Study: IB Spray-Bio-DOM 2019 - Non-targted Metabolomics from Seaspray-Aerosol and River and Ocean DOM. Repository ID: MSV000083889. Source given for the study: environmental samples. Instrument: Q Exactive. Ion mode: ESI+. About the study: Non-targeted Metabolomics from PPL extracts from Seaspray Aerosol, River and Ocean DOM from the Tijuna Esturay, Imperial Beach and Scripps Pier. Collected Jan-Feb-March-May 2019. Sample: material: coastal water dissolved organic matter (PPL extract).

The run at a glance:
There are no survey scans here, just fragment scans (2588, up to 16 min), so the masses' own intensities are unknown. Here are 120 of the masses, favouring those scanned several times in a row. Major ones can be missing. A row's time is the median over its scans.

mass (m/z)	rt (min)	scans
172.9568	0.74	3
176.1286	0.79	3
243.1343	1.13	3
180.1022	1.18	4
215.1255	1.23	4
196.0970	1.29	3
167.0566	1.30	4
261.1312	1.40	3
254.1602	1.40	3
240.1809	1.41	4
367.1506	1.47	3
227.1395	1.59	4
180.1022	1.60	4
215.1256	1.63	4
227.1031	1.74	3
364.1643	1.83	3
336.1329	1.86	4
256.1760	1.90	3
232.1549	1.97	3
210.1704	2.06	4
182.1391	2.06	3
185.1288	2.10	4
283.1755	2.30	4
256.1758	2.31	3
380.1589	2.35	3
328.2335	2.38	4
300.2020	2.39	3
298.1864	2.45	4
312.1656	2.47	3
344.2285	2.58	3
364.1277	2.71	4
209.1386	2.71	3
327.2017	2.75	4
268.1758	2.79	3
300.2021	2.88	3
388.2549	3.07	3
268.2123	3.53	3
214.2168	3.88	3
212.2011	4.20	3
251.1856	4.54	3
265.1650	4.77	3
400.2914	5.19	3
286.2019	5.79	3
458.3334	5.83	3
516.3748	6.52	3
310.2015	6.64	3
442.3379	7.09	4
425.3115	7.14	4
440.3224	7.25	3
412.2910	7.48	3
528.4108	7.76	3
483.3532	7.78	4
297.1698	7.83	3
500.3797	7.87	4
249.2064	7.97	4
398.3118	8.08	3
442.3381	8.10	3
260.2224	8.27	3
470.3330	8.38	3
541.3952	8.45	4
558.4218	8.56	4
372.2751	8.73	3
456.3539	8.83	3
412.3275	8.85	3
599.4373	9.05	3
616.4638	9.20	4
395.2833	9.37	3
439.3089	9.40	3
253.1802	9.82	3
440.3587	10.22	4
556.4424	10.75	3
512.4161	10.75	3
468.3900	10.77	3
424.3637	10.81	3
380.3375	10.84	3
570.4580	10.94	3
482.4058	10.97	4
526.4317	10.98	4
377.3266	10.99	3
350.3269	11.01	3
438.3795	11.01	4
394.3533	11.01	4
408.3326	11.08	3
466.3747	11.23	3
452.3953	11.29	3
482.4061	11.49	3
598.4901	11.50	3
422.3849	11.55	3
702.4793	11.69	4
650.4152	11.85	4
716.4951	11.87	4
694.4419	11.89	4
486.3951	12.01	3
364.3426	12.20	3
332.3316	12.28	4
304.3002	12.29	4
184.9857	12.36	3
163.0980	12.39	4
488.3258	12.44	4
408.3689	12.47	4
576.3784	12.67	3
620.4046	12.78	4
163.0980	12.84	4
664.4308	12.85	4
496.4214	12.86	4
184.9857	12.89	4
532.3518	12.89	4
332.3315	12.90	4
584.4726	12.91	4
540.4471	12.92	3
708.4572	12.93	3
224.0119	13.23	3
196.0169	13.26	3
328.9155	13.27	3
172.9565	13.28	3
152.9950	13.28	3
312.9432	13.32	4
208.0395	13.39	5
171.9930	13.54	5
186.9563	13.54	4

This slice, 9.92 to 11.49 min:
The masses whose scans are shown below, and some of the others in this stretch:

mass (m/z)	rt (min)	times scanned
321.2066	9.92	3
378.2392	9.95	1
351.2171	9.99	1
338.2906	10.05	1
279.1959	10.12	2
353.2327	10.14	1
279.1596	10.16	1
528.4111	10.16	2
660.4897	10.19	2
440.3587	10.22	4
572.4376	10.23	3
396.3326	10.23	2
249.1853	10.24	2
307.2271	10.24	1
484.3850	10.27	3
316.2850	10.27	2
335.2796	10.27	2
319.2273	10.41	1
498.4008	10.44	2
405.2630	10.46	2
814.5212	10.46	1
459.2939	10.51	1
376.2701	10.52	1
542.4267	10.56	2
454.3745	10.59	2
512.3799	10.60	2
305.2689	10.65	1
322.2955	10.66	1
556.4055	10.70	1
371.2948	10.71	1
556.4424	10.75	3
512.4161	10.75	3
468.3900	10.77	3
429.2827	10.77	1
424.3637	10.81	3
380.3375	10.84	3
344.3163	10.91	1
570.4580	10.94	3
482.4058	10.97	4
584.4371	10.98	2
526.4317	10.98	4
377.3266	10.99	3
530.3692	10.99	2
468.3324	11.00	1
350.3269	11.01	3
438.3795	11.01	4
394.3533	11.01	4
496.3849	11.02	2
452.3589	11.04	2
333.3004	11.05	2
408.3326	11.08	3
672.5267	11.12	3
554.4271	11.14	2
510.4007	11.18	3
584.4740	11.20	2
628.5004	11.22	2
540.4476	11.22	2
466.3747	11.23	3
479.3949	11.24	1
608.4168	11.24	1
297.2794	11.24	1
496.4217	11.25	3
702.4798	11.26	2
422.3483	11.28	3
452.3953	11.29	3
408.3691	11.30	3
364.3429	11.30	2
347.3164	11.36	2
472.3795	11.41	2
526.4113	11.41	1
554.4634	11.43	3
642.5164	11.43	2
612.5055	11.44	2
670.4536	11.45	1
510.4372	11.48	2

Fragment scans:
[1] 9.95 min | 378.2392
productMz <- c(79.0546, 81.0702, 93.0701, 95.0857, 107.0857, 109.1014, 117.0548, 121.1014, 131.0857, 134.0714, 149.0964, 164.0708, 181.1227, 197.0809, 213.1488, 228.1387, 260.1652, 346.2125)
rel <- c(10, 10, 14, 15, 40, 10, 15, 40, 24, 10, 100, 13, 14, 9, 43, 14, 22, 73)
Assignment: Tentative composition C20H32N3O4+.
Peak formulas, by exact mass: 79.0546 C6H7+; 81.0702 C6H9+; 93.0701 C7H9+; 95.0857 C7H11+; 107.0857 C8H11+; 109.1014 C8H13+; 117.0548 C5H9O3+; 121.1014 C9H13+; 131.0857 C10H11+; 134.0714 C7H8N3+; 149.0964 C10H13O+; 164.0708 C9H10NO2+; 181.1227 C11H17O2+; 197.0809 C10H13O4+; 213.1488 C12H21O3+; 228.1387 C15H18NO+; 260.1652 C16H22NO2+; 346.2125 C19H28N3O3+

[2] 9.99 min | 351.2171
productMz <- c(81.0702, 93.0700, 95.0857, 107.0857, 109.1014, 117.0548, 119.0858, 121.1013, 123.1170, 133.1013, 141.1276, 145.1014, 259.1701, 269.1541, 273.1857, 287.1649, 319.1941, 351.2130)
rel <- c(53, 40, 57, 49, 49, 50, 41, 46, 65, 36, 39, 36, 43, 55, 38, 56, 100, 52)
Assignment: Low-mass fragments fit 145.1014 C11H13+, 141.1276 C9H17O+, 133.1013 C10H13+, 123.1170 C9H15+, 121.1013 C9H13+, 119.0858 C9H11+, 117.0548 C5H9O3+, 109.1014 C8H13+, 107.0857 C8H11+, 95.0857 C7H11+, 93.0700 C7H9+, 81.0702 C6H9+.

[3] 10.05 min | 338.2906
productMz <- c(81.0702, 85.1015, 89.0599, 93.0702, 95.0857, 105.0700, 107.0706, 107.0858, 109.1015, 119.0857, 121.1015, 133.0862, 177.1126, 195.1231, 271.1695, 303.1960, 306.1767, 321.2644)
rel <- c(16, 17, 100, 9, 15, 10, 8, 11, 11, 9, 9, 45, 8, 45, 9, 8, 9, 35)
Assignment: Mass differences fit NH3 to 321.2644. Low-mass fragments fit 133.0862 C6H13O3+, 121.1015 C9H13+, 119.0857 C9H11+, 109.1015 C8H13+, 107.0858 C8H11+, 107.0706 C4H11O3+, 105.0700 C8H9+, 95.0857 C7H11+, 93.0702 C7H9+, 89.0599 C4H9O2+, 85.1015 C6H13+, 81.0702 C6H9+.

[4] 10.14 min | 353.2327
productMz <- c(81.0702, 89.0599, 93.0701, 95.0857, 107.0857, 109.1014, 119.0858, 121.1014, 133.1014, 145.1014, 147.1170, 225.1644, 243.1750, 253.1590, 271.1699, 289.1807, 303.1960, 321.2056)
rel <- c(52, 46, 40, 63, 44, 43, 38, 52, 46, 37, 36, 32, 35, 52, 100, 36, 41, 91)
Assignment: Likely formula C20H32O5 ([M+H]+, ion C20H33O5+).
Peak formulas, by exact mass: 81.0702 C6H9+; 93.0701 C7H9+; 95.0857 C7H11+; 107.0857 C8H11+; 109.1014 C8H13+; 119.0858 C9H11+; 121.1014 C9H13+; 133.1014 C10H13+; 145.1014 C11H13+; 147.1170 C11H15+; 225.1644 C17H21+; 243.1750 C17H23O+; 253.1590 C18H21O+; 271.1699 C18H23O2+; 289.1807 C18H25O3+; 303.1960 C19H27O3+

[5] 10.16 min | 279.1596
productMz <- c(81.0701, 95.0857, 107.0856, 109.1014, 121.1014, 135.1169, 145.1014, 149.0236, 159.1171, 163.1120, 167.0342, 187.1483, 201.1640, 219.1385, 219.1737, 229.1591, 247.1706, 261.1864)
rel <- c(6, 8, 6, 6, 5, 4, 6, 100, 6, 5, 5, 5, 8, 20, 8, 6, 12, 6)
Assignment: Likely formula C16H22O4 ([M+H]+, ion C16H23O4+).
Peak formulas, by exact mass: 81.0701 C6H9+; 95.0857 C7H11+; 107.0856 C8H11+; 109.1014 C8H13+; 121.1014 C9H13+; 135.1169 C10H15+; 145.1014 C11H13+; 149.0236 C8H5O3+; 159.1171 C12H15+; 163.1120 C11H15O+; 167.0342 C8H7O4+; 187.1483 C14H19+; 201.1640 C15H21+; 219.1385 C14H19O2+

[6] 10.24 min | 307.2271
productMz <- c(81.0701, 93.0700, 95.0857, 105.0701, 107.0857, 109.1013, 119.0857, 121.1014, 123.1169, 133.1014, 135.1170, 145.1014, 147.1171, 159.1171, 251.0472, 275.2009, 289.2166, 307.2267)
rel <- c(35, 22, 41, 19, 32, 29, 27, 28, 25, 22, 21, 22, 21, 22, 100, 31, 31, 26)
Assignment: Ion formula C19H31O3+; adduct and structure open.
Peak formulas, by exact mass: 81.0701 C6H9+; 93.0700 C7H9+; 95.0857 C7H11+; 105.0701 C8H9+; 107.0857 C8H11+; 109.1013 C8H13+; 119.0857 C9H11+; 121.1014 C9H13+; 123.1169 C9H15+; 133.1014 C10H13+; 135.1170 C10H15+; 145.1014 C11H13+; 147.1171 C11H15+; 159.1171 C12H15+; 275.2009 C18H27O2+; 289.2166 C19H29O2+; 307.2267 precursor

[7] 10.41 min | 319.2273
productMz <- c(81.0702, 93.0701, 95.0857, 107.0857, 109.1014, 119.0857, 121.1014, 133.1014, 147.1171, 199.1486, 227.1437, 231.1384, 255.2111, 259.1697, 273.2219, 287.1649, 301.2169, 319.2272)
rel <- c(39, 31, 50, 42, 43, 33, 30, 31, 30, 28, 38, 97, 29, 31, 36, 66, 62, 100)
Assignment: Likely formula C20H30O3 ([M+H]+, ion C20H31O3+).
Structure candidates, most likely first: CC1CCC2(C)C(CO)=CCCC2C1(C)CCC(=CC(=O)O)CO as [M+H-H2O]+ (6%); 7alpha-Hydroxykaur-16-en-19-oic acid, C=C1CC23CC1CCC2C1(C)CCCC(C)(C(=O)O)C1CC3O as [M+H]+ (6%); Pterokaurene L3, C=C1CC23CCC4C(C)(C(=O)O)CCCC4(C)C2(O)CCC1C3 as [M+H]+ (6%); none of these (82%)
Peak formulas, by exact mass: 81.0702 C6H9+; 93.0701 C7H9+; 95.0857 C7H11+; 107.0857 C8H11+; 109.1014 C8H13+; 119.0857 C9H11+; 121.1014 C9H13+; 133.1014 C10H13+; 147.1171 C11H15+; 199.1486 C15H19+; 231.1384 C15H19O2+; 255.2111 C19H27+; 259.1697 C17H23O2+; 273.2219 C19H29O+; 301.2169 C20H29O2+; 319.2272 precursor

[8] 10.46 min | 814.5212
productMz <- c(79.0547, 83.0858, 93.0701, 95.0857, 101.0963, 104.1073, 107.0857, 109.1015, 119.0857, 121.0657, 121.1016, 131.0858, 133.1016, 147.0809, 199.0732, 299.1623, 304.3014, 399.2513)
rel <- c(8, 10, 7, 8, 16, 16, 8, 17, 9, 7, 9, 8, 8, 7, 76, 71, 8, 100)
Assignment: Tentatively Tri(butoxyethyl)phosphate, CCCCOCCOP(=O)(OCCOCCCC)OCCOCCCC (C18H39O7P, [2M+NH4]+). Another ion of the same compound would help confirm this.
Peak formulas, by exact mass: 79.0547 C6H7+; 83.0858 C6H11+; 93.0701 C7H9+; 95.0857 C7H11+; 101.0963 C6H13O+; 104.1073 C5H14NO+; 107.0857 C8H11+; 109.1015 C8H13+; 119.0857 C9H11+; 121.0657 C8H9O+; 121.1016 C9H13+; 131.0858 C10H11+; 133.1016 C10H13+; 147.0809 C10H11O+; 199.0732 C6H16O5P+; 299.1623 C12H28O6P+; 399.2513 C18H40O7P+

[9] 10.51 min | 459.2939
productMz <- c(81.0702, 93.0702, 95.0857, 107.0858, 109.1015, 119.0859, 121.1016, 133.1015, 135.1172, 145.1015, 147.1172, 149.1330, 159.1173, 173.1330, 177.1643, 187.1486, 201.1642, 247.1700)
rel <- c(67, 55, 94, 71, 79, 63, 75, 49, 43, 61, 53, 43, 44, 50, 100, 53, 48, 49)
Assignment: Tentative composition C22H44NaO8+. The call may need more than this one scan.
Peak formulas, by exact mass: 81.0702 C6H9+; 93.0702 C7H9+; 95.0857 C7H11+; 107.0858 C8H11+; 109.1015 C8H13+; 119.0859 C9H11+; 121.1016 C9H13+; 133.1015 C10H13+; 135.1172 C10H15+; 145.1015 C11H13+; 147.1172 C11H15+; 149.1330 C11H17+; 159.1173 C12H15+; 173.1330 C13H17+; 177.1643 C13H21+; 187.1486 C14H19+; 201.1642 C15H21+; 247.1700 C16H23O2+

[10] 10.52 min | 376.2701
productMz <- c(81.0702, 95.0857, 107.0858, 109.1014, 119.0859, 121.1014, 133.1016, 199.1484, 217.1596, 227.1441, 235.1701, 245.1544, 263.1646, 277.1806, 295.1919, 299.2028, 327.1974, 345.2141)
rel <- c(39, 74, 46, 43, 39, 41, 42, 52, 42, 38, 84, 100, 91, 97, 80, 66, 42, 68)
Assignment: Likely formula C19H34O6 ([M+NH4]+, ion C19H38NO6+). A better scan would help confirm this.
Peak formulas, by exact mass: 81.0702 C6H9+; 95.0857 C7H11+; 107.0858 C8H11+; 109.1014 C8H13+; 119.0859 C9H11+; 121.1014 C9H13+; 133.1016 C10H13+; 199.1484 C15H19+; 245.1544 C16H21O2+; 263.1646 C16H23O3+; 277.1806 C17H25O3+; 295.1919 C17H27O4+

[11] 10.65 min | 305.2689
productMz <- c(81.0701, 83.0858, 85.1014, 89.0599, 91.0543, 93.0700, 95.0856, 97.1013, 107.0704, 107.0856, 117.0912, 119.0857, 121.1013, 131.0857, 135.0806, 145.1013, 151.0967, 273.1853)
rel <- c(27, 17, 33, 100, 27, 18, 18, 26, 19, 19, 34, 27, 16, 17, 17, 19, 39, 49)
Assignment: Likely formula C17H36O4 ([M+H]+, ion C17H37O4+). A better scan would help confirm this.
Structure candidates for C17H36O4 [M+H]+, most likely first: 2-[2-(2-undecoxyethoxy)ethoxy]ethanol, CCCCCCCCCCCOCCOCCOCCO (42%); none of these (58%)
Peak formulas, by exact mass: 81.0701 C6H9+; 83.0858 C6H11+; 85.1014 C6H13+; 91.0543 C7H7+; 93.0700 C7H9+; 95.0856 C7H11+; 97.1013 C7H13+; 107.0704 C4H11O3+; 107.0856 C8H11+; 117.0912 C6H13O2+; 119.0857 C9H11+; 121.1013 C9H13+; 151.0967 C6H15O4+

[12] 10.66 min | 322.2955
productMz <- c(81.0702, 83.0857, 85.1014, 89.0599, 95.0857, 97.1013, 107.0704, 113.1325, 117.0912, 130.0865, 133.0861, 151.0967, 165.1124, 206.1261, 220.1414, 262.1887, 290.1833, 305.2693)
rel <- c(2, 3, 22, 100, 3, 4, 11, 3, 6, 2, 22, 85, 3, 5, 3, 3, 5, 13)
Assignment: Comes out with scan 11, and together they fit one molecule, C17H36O4, as [M+H]+ there and [M+NH4]+ here. [M+NH4]+ of C17H36O4; a weak lead is 2-[2-(2-undecoxyethoxy)ethoxy]ethanol, CCCCCCCCCCCOCCOCCOCCO or something close to it.
Peak formulas, by exact mass: 85.1014 C6H13+; 107.0704 C4H11O3+; 117.0912 C6H13O2+; 151.0967 C6H15O4+; 305.2693 C17H37O4+

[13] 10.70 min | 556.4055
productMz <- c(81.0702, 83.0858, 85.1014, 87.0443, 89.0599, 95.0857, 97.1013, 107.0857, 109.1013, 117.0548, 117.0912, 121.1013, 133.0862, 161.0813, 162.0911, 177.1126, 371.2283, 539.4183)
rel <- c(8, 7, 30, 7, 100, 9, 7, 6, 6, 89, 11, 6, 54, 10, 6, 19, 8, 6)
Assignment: [M+NH4]+ of C27H54O10; a weak lead is CCCCCCCCCCOCCOCCOCCOCCOCCOCCOCCOCC(=O)OC or something close to it. Likely class: Carboxylic acids and derivatives.
Peak formulas, by exact mass: 81.0702 C6H9+; 83.0858 C6H11+; 85.1014 C6H13+; 87.0443 C4H7O2+; 89.0599 C4H9O2+; 95.0857 C7H11+; 97.1013 C7H13+; 107.0857 C8H11+; 109.1013 C8H13+; 117.0548 C5H9O3+; 117.0912 C6H13O2+; 121.1013 C9H13+; 133.0862 C6H13O3+; 161.0813 C7H13O4+; 162.0911 C10H12NO+; 177.1126 C8H17O4+; 371.2283 C16H35O9+

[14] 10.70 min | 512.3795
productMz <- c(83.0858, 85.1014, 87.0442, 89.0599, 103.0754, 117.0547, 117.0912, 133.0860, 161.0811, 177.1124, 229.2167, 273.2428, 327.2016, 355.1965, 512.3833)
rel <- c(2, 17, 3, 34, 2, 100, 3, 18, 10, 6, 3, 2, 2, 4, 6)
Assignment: Likely CCCCCCCCCCOCCOCCOCCOCCOCCOCCOCC(=O)OC or a close isomer (C25H50O9, [M+NH4]+). Likely class: Carboxylic acids and derivatives.
Peak formulas, by exact mass: 85.1014 C6H13+; 89.0599 C4H9O2+; 117.0547 C5H9O3+; 133.0860 C6H13O3+; 161.0811 C7H13O4+; 177.1124 C8H17O4+; 355.1965 C15H31O9+; 512.3833 precursor

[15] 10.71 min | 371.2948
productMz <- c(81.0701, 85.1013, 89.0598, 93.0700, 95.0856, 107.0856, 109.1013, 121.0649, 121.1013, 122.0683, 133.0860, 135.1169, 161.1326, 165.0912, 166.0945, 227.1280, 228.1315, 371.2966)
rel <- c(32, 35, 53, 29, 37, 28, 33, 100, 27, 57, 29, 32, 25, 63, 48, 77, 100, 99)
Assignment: Ion formula C25H39O2+; adduct and structure open. Likely class: Steroids and steroid derivatives.
Peak formulas, by exact mass: 81.0701 C6H9+; 85.1013 C6H13+; 93.0700 C7H9+; 95.0856 C7H11+; 107.0856 C8H11+; 109.1013 C8H13+; 121.0649 C8H9O+; 121.1013 C9H13+; 135.1169 C10H15+; 161.1326 C12H17+; 165.0912 C10H13O2+; 371.2966 precursor

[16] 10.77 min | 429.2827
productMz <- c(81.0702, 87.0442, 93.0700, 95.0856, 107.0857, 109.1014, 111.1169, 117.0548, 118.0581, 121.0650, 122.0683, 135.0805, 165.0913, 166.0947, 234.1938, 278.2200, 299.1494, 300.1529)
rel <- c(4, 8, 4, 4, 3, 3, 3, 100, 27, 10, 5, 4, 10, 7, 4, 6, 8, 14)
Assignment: [M+Na]+ of C21H42O7; a weak lead is CCCCCCCCCCOCCOCCOCCOCCOCC(=O)OC or something close to it. Likely class: Carboxylic acids and derivatives. Another ion of the same compound would help confirm this.
Peak formulas, by exact mass: 81.0702 C6H9+; 87.0442 C4H7O2+; 117.0548 C5H9O3+; 121.0650 C8H9O+; 165.0913 C10H13O2+

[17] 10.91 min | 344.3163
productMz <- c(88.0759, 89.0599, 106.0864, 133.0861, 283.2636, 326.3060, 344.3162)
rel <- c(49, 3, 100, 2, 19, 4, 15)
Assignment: Likely N,N-bis(2-hydroxyethyl)hexadecanamide, CCCCCCCCCCCCCCCC(=O)N(CCO)CCO or a close isomer (C20H41NO3, [M+H]+).
Peak formulas, by exact mass: 88.0759 C4H10NO+; 106.0864 C4H12NO2+; 283.2636 C18H35O2+; 344.3162 precursor

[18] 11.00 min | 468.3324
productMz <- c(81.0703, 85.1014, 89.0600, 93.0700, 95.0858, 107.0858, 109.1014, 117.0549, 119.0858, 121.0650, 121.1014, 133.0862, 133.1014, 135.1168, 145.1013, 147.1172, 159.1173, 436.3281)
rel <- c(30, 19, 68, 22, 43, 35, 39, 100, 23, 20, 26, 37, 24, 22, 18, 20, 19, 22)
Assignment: Likely formula C26H42O6 ([M+NH4]+, ion C26H46NO6+).
Peak formulas, by exact mass: 81.0703 C6H9+; 85.1014 C6H13+; 93.0700 C7H9+; 95.0858 C7H11+; 107.0858 C8H11+; 109.1014 C8H13+; 117.0549 C5H9O3+; 119.0858 C9H11+; 121.0650 C8H9O+; 121.1014 C9H13+; 133.1014 C10H13+; 135.1168 C10H15+; 145.1013 C11H13+; 147.1172 C11H15+; 159.1173 C12H15+

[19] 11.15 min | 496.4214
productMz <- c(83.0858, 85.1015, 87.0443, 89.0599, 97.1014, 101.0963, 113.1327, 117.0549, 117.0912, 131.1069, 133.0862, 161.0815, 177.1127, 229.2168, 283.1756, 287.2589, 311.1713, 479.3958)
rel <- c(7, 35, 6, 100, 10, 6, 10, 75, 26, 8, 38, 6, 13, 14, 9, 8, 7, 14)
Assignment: [M+NH4]+ of C26H54O7; a weak lead is 3,6,9,12,15,18-Hexaoxadotriacontan-1-ol, CCCCCCCCCCCCCCOCCOCCOCCOCCOCCOCCO or something close to it.
Structure candidates for C26H54O7 [M+NH4]+, most likely first: 3,6,9,12,15,18-Hexaoxadotriacontan-1-ol, CCCCCCCCCCCCCCOCCOCCOCCOCCOCCOCCO (41%); none of these (59%)
Peak formulas, by exact mass: 83.0858 C6H11+; 85.1015 C6H13+; 87.0443 C4H7O2+; 97.1014 C7H13+; 101.0963 C6H13O+; 113.1327 C8H17+; 117.0549 C5H9O3+; 117.0912 C6H13O2+; 131.1069 C7H15O2+; 161.0815 C7H13O4+; 229.2168 C14H29O2+; 283.1756 C12H27O7+; 479.3958 C26H55O7+

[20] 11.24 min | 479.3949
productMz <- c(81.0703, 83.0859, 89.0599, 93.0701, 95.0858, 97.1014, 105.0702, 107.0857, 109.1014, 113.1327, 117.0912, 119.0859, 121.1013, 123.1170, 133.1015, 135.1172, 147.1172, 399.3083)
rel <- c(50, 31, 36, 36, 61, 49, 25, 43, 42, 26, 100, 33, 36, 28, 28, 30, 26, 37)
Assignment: Appears at about the same time as scan 19, and together they fit one molecule, C26H54O7, as [M+NH4]+ there and [M+H]+ here. That would make the ion C26H55O7+.
Structure candidates for C26H54O7 [M+H]+, most likely first: CCCCCCCCOC(C)COC(C)COC(C)COC(C)COC(C)COC(C)CO (16%); CCCCCCCCOCC(C)OCC(C)OCC(C)OCC(C)OCC(C)OCC(C)O (in silico) (8%); none of these (76%)
Peak formulas, by exact mass: 81.0703 C6H9+; 83.0859 C6H11+; 93.0701 C7H9+; 95.0858 C7H11+; 97.1014 C7H13+; 105.0702 C8H9+; 107.0857 C8H11+; 109.1014 C8H13+; 113.1327 C8H17+; 117.0912 C6H13O2+; 119.0859 C9H11+; 121.1013 C9H13+; 123.1170 C9H15+; 133.1015 C10H13+; 135.1172 C10H15+; 147.1172 C11H15+

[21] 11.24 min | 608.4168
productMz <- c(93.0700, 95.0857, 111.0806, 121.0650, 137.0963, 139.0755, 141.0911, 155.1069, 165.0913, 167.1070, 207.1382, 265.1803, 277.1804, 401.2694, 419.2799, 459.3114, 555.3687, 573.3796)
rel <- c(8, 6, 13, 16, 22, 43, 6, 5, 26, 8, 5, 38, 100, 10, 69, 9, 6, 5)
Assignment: Likely formula C34H54O8 ([M+NH4]+, ion C34H58NO8+).
Peak formulas, by exact mass: 93.0700 C7H9+; 95.0857 C7H11+; 111.0806 C7H11O+; 121.0650 C8H9O+; 137.0963 C9H13O+; 139.0755 C8H11O2+; 141.0911 C8H13O2+; 155.1069 C9H15O2+; 165.0913 C10H13O2+; 167.1070 C10H15O2+; 207.1382 C13H19O2+; 265.1803 C16H25O3+; 277.1804 C17H25O3+; 401.2694 C25H37O4+; 419.2799 C25H39O5+; 459.3114 C28H43O5+; 555.3687 C34H51O6+; 573.3796 C34H53O7+

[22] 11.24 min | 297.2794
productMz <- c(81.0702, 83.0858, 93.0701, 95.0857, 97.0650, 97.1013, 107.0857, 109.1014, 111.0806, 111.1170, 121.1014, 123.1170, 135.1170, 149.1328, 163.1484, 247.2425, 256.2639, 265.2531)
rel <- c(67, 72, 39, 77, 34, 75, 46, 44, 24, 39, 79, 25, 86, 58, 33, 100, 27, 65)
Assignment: Likely formula C19H36O2 ([M+H]+, ion C19H37O2+).
Peak formulas, by exact mass: 81.0702 C6H9+; 83.0858 C6H11+; 93.0701 C7H9+; 95.0857 C7H11+; 97.0650 C6H9O+; 97.1013 C7H13+; 107.0857 C8H11+; 109.1014 C8H13+; 111.0806 C7H11O+; 111.1170 C8H15+; 121.1014 C9H13+; 123.1170 C9H15+; 135.1170 C10H15+; 149.1328 C11H17+; 163.1484 C12H19+; 247.2425 C18H31+; 265.2531 C18H33O+

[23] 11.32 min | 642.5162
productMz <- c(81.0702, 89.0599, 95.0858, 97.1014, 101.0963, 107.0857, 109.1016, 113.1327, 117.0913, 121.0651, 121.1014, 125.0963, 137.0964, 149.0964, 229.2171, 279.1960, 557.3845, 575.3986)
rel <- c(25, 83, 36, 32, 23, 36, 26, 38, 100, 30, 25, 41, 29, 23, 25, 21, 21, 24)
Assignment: Likely formula C33H68O10 ([M+NH4]+, ion C33H72NO10+). A better scan would help confirm this.
Structure candidates for C33H68O10 [M+NH4]+, most likely first: CCCCCCCCOCC(C)OCC(C)OCC(C)OCC(C)OCC(C)OCC(C)OCC(C)OCCOCCO (in silico) (16%); none of these (84%)
Peak formulas, by exact mass: 81.0702 C6H9+; 89.0599 C4H9O2+; 95.0858 C7H11+; 97.1014 C7H13+; 101.0963 C6H13O+; 107.0857 C8H11+; 109.1016 C8H13+; 113.1327 C8H17+; 117.0913 C6H13O2+; 121.0651 C8H9O+; 121.1014 C9H13+; 125.0963 C8H13O+; 137.0964 C9H13O+; 149.0964 C10H13O+; 229.2171 C14H29O2+; 279.1960 C17H27O3+

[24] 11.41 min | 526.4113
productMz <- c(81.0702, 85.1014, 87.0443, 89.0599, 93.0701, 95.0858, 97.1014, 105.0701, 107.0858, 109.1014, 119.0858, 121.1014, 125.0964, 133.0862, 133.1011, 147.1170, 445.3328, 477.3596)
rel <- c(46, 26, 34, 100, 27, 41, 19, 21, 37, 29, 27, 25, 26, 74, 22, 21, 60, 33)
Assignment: Likely formula C30H52O6 ([M+NH4]+, ion C30H56NO6+).
Peak formulas, by exact mass: 81.0702 C6H9+; 85.1014 C6H13+; 87.0443 C4H7O2+; 93.0701 C7H9+; 95.0858 C7H11+; 97.1014 C7H13+; 105.0701 C8H9+; 107.0858 C8H11+; 109.1014 C8H13+; 119.0858 C9H11+; 121.1014 C9H13+; 125.0964 C8H13O+; 133.1011 C10H13+; 147.1170 C11H15+; 445.3328 C28H45O4+; 477.3596 C29H49O5+

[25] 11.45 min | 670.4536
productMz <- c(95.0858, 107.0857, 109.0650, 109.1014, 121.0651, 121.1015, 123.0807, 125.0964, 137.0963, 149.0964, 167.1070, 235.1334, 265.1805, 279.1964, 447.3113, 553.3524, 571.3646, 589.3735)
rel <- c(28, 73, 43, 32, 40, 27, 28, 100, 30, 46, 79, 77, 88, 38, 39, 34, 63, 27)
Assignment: Likely formula C36H60O10 ([M+NH4]+, ion C36H64NO10+).
Peak formulas, by exact mass: 95.0858 C7H11+; 107.0857 C8H11+; 109.0650 C7H9O+; 109.1014 C8H13+; 121.0651 C8H9O+; 121.1015 C9H13+; 123.0807 C8H11O+; 125.0964 C8H13O+; 137.0963 C9H13O+; 149.0964 C10H13O+; 167.1070 C10H15O2+; 235.1334 C14H19O3+; 265.1805 C16H25O3+; 279.1964 C17H27O3+; 447.3113 C27H43O5+; 553.3524 C34H49O6+; 571.3646 C34H51O7+; 589.3735 C34H53O8+

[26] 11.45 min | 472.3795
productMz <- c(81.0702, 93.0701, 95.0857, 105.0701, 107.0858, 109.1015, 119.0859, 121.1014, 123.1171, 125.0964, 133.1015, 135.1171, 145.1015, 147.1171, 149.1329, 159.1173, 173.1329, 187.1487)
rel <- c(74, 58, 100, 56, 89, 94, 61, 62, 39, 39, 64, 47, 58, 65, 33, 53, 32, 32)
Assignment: Ion formula C30H50NO3+; adduct and structure open.
Peak formulas, by exact mass: 81.0702 C6H9+; 93.0701 C7H9+; 95.0857 C7H11+; 105.0701 C8H9+; 107.0858 C8H11+; 109.1015 C8H13+; 119.0859 C9H11+; 121.1014 C9H13+; 123.1171 C9H15+; 125.0964 C8H13O+; 133.1015 C10H13+; 135.1171 C10H15+; 145.1015 C11H13+; 147.1171 C11H15+; 149.1329 C11H17+; 159.1173 C12H15+; 173.1329 C13H17+; 187.1487 C14H19+

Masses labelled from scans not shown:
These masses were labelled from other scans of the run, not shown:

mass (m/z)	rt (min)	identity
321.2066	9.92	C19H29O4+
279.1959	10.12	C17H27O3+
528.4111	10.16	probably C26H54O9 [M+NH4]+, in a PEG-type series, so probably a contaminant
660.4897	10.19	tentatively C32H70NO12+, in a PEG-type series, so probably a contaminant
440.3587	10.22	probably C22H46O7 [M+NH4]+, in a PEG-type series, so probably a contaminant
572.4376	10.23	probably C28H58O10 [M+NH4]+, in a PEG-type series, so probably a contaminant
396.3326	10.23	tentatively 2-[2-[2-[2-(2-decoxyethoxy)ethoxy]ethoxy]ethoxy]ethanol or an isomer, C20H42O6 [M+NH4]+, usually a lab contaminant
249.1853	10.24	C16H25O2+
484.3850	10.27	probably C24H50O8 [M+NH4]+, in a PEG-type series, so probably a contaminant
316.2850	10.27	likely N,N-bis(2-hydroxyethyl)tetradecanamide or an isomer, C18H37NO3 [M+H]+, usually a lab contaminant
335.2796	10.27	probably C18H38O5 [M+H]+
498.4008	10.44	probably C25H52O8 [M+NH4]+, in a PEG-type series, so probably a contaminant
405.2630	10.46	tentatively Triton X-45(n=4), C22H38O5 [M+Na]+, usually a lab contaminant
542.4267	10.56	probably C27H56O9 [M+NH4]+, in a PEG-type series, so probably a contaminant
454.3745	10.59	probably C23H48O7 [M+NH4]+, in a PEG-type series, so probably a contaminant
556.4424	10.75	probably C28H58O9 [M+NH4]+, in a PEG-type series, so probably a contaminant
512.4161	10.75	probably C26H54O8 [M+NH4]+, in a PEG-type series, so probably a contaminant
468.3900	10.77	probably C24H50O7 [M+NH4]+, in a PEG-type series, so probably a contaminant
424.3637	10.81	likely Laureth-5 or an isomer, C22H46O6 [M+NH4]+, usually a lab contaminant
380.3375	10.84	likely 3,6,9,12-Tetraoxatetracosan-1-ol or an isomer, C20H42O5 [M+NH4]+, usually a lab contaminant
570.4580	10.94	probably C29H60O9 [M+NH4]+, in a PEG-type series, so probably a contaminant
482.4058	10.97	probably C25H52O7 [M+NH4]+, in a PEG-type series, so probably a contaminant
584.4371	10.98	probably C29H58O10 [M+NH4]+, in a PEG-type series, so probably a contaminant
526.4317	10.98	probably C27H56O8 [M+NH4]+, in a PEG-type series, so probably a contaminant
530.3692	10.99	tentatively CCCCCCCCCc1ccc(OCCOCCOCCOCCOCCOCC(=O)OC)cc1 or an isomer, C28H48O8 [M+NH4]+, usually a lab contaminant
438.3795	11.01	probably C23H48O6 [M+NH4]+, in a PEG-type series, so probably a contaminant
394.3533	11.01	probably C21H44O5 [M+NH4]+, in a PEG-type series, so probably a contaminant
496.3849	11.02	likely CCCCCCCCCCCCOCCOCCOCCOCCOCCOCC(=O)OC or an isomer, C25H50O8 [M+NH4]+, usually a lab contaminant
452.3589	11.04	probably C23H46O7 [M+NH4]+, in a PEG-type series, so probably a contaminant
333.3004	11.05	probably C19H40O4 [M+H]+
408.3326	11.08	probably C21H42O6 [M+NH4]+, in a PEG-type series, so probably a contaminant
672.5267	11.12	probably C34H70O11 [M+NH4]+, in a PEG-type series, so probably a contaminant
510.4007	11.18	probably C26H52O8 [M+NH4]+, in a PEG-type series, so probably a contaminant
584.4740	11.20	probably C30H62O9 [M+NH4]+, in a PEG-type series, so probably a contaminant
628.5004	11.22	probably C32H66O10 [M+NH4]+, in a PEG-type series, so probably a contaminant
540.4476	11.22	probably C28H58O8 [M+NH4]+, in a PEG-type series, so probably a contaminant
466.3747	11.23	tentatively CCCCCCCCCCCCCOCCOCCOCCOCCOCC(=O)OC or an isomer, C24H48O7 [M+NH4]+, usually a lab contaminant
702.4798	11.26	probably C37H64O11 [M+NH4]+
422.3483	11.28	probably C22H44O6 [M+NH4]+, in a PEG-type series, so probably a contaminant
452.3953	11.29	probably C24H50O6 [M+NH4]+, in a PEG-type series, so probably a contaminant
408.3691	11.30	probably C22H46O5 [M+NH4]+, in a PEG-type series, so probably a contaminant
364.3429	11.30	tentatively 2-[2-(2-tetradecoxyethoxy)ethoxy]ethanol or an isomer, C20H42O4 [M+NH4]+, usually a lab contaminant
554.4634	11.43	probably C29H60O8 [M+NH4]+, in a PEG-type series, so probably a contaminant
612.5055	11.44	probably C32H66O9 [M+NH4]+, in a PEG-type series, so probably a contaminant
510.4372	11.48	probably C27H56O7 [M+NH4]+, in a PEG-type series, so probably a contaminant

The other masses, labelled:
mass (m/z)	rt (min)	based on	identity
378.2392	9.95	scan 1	tentatively C20H32N3O4+
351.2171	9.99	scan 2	no label
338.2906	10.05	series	probably a PEG-type polymer or detergent, in a series 44.026 Da apart in neutral mass
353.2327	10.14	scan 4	probably C20H32O5 [M+H]+
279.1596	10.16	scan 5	probably C16H22O4 [M+H]+
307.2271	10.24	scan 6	C19H31O3+
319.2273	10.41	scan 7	probably C20H30O3 [M+H]+
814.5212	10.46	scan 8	tentatively Tri(butoxyethyl)phosphate, C18H39O7P [2M+NH4]+, usually a lab contaminant
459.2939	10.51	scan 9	tentatively C22H44NaO8+
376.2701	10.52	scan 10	probably C19H34O6 [M+NH4]+
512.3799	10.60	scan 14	likely CCCCCCCCCCOCCOCCOCCOCCOCCOCCOCC(=O)OC or an isomer, C25H50O9 [M+NH4]+, usually a lab contaminant
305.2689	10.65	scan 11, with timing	probably [M+H]+ of the molecule that gives 322.2955 (tentatively 2-[2-(2-undecoxyethoxy)ethoxy]ethanol or an isomer), usually a lab contaminant
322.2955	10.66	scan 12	tentatively 2-[2-(2-undecoxyethoxy)ethoxy]ethanol or an isomer, C17H36O4 [M+NH4]+, usually a lab contaminant
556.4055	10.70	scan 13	tentatively CCCCCCCCCCOCCOCCOCCOCCOCCOCCOCCOCC(=O)OC or an isomer, C27H54O10 [M+NH4]+, usually a lab contaminant
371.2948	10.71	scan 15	C25H39O2+
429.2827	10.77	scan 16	tentatively CCCCCCCCCCOCCOCCOCCOCCOCC(=O)OC or an isomer, C21H42O7 [M+Na]+, usually a lab contaminant
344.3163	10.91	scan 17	likely N,N-bis(2-hydroxyethyl)hexadecanamide or an isomer, C20H41NO3 [M+H]+, usually a lab contaminant
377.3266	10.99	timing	probably [M+H]+ of the molecule that gives 394.3533 (C21H44O5), in a PEG-type series, so probably a contaminant
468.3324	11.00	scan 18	probably C26H42O6 [M+NH4]+
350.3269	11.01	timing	probably [M+NH4]+ of the molecule that gives 333.3004 (C19H40O4)
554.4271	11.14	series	probably a PEG-type polymer or detergent, in a series 44.026 Da apart in neutral mass
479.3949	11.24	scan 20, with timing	probably [M+H]+ of the molecule that gives 496.4217 (tentatively 3,6,9,12,15,18-Hexaoxadotriacontan-1-ol or an isomer), usually a lab contaminant
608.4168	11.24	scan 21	probably C34H54O8 [M+NH4]+
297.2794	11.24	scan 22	probably C19H36O2 [M+H]+
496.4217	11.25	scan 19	tentatively 3,6,9,12,15,18-Hexaoxadotriacontan-1-ol or an isomer, C26H54O7 [M+NH4]+, usually a lab contaminant
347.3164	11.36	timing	probably [M+H]+ of the molecule that gives 364.3429 (tentatively 2-[2-(2-tetradecoxyethoxy)ethoxy]ethanol or an isomer), usually a lab contaminant
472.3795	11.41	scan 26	C30H50NO3+
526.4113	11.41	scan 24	probably C30H52O6 [M+NH4]+
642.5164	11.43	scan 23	probably C33H68O10 [M+NH4]+, in a PEG-type series, so probably a contaminant
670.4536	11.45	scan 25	probably C36H60O10 [M+NH4]+

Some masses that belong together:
- At 10.66 min, 2 masses probably come from one molecule, tentatively 2-[2-(2-undecoxyethoxy)ethoxy]ethanol or an isomer (C17H36O4), usually a lab contaminant: 322.2955 [M+NH4]+ and 305.2689 [M+H]+.
- At 11.01 min, 2 masses probably come from one molecule, C21H44O5, in a PEG-type series, so probably a contaminant: 394.3533 [M+NH4]+ and 377.3266 [M+H]+.
- At 11.05 min, 2 masses probably come from one molecule, C19H40O4: 333.3004 [M+H]+ and 350.3269 [M+NH4]+.
- At 11.25 min, 2 masses probably come from one molecule, tentatively 3,6,9,12,15,18-Hexaoxadotriacontan-1-ol or an isomer (C26H54O7), usually a lab contaminant: 496.4217 [M+NH4]+ and 479.3949 [M+H]+.
- At 11.30 min, 2 masses probably come from one molecule, tentatively 2-[2-(2-tetradecoxyethoxy)ethoxy]ethanol or an isomer (C20H42O4), usually a lab contaminant: 364.3429 [M+NH4]+ and 347.3164 [M+H]+.